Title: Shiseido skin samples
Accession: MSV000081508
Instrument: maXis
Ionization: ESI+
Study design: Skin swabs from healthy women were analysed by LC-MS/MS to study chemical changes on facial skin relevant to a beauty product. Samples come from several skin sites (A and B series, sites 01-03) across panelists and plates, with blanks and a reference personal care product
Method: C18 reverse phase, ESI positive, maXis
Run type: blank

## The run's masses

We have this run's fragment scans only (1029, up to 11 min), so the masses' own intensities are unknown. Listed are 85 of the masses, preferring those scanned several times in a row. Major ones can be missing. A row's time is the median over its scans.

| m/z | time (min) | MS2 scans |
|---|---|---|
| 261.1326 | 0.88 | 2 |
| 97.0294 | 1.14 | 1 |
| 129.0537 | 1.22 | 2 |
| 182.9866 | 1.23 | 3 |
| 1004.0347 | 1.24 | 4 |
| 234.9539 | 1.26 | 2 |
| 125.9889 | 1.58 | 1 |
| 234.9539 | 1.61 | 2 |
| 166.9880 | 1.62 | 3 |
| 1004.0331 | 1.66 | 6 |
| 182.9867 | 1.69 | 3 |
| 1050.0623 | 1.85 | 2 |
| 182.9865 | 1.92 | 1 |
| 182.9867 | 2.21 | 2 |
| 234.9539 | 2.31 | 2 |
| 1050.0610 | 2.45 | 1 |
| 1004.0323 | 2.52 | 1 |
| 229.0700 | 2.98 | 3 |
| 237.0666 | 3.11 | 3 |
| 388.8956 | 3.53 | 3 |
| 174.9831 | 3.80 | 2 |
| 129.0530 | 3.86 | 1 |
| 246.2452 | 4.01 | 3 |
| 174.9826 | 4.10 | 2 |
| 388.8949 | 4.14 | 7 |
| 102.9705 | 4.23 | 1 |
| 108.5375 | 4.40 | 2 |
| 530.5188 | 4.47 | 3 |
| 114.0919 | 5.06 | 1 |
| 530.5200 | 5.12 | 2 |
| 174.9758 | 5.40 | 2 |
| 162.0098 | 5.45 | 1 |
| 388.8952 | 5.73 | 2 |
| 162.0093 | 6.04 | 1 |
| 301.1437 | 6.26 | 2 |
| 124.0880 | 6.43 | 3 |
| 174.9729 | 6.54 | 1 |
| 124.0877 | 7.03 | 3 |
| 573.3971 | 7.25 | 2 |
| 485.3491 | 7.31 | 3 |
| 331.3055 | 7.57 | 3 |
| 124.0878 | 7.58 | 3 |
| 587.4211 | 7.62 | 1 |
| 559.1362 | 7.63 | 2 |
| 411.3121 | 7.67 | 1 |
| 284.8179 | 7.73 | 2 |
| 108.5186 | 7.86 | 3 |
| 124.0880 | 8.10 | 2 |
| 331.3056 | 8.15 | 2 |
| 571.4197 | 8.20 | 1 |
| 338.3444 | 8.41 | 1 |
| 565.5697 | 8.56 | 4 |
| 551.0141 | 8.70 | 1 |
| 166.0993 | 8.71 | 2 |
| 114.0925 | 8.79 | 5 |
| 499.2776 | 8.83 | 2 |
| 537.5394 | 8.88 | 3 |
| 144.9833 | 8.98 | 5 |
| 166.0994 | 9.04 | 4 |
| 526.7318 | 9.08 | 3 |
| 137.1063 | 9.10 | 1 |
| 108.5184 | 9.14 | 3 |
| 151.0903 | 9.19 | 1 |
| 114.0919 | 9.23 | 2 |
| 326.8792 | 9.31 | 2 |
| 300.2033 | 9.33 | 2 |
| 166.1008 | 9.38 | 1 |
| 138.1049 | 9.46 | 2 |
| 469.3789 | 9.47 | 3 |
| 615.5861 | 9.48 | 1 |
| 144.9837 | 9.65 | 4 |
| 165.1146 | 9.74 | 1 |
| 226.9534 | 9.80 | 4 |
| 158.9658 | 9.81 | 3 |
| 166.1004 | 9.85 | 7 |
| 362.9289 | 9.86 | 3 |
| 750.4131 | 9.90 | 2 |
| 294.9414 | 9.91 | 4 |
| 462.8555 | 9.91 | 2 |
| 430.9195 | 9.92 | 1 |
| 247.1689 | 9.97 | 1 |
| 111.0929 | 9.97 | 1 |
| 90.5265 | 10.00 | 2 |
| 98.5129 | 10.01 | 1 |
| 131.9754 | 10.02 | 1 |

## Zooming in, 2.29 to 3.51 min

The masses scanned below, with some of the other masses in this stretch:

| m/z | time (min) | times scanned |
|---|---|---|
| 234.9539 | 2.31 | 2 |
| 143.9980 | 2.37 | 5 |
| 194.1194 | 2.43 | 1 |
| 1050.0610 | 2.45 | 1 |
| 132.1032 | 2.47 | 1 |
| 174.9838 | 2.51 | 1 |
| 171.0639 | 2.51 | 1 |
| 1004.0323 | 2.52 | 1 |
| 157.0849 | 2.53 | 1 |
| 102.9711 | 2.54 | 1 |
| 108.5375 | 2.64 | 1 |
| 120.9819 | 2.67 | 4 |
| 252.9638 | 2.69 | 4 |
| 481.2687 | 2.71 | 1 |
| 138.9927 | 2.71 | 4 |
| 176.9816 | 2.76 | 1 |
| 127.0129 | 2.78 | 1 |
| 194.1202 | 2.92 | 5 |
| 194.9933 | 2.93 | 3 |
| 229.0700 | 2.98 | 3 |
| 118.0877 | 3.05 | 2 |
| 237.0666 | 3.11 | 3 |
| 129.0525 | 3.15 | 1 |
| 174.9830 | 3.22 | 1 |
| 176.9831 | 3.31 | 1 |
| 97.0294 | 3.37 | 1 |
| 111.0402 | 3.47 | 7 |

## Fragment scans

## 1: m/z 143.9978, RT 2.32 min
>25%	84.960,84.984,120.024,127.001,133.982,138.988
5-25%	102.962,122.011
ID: Tentative composition C3H8Cl2NO+. This scan alone may not settle the call. Some main peaks are unassigned, so the spectrum may be mixed.

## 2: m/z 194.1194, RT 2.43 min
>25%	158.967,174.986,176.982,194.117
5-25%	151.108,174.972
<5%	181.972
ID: Reads as inorganic or metal-containing ion. This scan alone may not settle the call. Confidence 0.77.

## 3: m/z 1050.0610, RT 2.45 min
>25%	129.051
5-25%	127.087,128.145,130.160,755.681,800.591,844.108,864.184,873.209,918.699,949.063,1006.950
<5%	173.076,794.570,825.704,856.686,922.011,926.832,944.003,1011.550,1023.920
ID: Formula: undetermined. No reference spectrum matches.

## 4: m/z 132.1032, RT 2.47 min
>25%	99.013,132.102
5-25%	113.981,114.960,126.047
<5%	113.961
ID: Tentative composition C6H14NO2+.

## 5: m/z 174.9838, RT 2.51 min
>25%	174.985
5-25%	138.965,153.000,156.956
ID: Reads as inorganic or metal-containing ion. This scan alone may not settle the call. Confidence 0.78.

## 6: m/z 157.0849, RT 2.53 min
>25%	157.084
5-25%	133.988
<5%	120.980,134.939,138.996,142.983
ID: Tentative composition C6H14NaO3+. This scan alone may not settle the call.

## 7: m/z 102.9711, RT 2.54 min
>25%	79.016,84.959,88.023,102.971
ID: Reads as inorganic or metal-containing ion. This scan alone may not settle the call. Confidence 0.77.

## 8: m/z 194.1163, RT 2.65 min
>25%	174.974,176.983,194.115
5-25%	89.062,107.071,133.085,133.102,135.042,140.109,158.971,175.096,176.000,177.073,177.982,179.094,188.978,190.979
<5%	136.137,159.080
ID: Reads as inorganic or metal-containing ion. This scan alone may not settle the call. Confidence 0.78.

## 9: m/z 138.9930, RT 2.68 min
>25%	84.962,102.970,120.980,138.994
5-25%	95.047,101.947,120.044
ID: Reads as calcium adduct ion (CaCH7O5+). Confidence 0.79.

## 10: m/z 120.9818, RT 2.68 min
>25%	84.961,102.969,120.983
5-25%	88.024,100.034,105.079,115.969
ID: Reads as inorganic or metal-containing ion. This scan alone may not settle the call. Confidence 0.78.

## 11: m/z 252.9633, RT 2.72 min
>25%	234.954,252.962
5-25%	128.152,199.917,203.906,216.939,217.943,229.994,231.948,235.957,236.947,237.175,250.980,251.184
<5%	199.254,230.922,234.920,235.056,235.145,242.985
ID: Reads as inorganic or metal-containing ion. Confidence 0.80.

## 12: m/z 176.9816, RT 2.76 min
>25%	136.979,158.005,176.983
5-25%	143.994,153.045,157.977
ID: Reads as inorganic or metal-containing ion. This scan alone may not settle the call. Confidence 0.70.

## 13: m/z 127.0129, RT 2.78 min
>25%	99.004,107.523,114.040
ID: Reads as inorganic or metal-containing ion. This scan alone may not settle the call. Confidence 0.72.

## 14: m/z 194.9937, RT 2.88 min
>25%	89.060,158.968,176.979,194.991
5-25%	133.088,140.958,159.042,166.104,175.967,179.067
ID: Reads as inorganic or metal-containing ion. Confidence 0.80.

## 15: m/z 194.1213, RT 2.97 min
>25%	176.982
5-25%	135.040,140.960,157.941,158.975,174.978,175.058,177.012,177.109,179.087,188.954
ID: Reads as inorganic or metal-containing ion. This scan alone may not settle the call. Confidence 0.71.

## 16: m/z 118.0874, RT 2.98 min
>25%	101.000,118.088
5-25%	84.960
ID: Tentative composition C5H12NO2+. This scan alone may not settle the call.

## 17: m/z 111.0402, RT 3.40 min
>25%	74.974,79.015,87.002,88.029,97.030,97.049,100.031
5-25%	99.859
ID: Losses from the precursor: CH4O to 79.015. Formula: undetermined. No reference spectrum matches.

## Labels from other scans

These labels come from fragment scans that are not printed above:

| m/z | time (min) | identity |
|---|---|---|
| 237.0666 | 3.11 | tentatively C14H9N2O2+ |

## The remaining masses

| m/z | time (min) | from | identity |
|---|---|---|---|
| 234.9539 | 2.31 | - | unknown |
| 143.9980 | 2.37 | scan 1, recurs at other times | tentatively C3H8Cl2NO+ (the spectrum may be mixed) (perhaps background, or a peak's tail) |
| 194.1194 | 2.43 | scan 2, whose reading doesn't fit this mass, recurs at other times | unknown (perhaps background, or a peak's tail) |
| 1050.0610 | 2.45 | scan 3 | unknown |
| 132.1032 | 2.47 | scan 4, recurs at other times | tentatively C6H14NO2+ (perhaps background, or a peak's tail) |
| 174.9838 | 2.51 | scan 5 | probably an inorganic or metal-containing ion |
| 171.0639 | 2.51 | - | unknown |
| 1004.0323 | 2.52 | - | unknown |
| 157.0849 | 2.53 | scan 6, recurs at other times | tentatively C6H14NaO3+ (perhaps background, or a peak's tail) |
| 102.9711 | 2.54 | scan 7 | probably an inorganic or metal-containing ion |
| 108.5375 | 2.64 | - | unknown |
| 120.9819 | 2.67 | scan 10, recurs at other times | probably an inorganic or metal-containing ion (perhaps background, or a peak's tail) |
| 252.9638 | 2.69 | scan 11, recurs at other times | probably an inorganic or metal-containing ion (perhaps background, or a peak's tail) |
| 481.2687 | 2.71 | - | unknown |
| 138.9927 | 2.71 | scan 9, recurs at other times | probably a calcium adduct ion (perhaps background, or a peak's tail) |
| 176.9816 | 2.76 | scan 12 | probably an inorganic or metal-containing ion |
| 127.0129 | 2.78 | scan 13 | probably an inorganic or metal-containing ion |
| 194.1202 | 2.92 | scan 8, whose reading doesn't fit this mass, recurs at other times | unknown (perhaps background, or a peak's tail) |
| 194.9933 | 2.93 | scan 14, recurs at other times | probably an inorganic or metal-containing ion (perhaps background, or a peak's tail) |
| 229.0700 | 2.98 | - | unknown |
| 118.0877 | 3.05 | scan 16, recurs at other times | tentatively C5H12NO2+ (perhaps background, or a peak's tail) |
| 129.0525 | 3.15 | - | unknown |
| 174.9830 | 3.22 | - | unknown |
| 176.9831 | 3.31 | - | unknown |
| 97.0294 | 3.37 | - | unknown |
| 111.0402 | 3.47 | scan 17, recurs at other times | unknown (perhaps background, or a peak's tail) |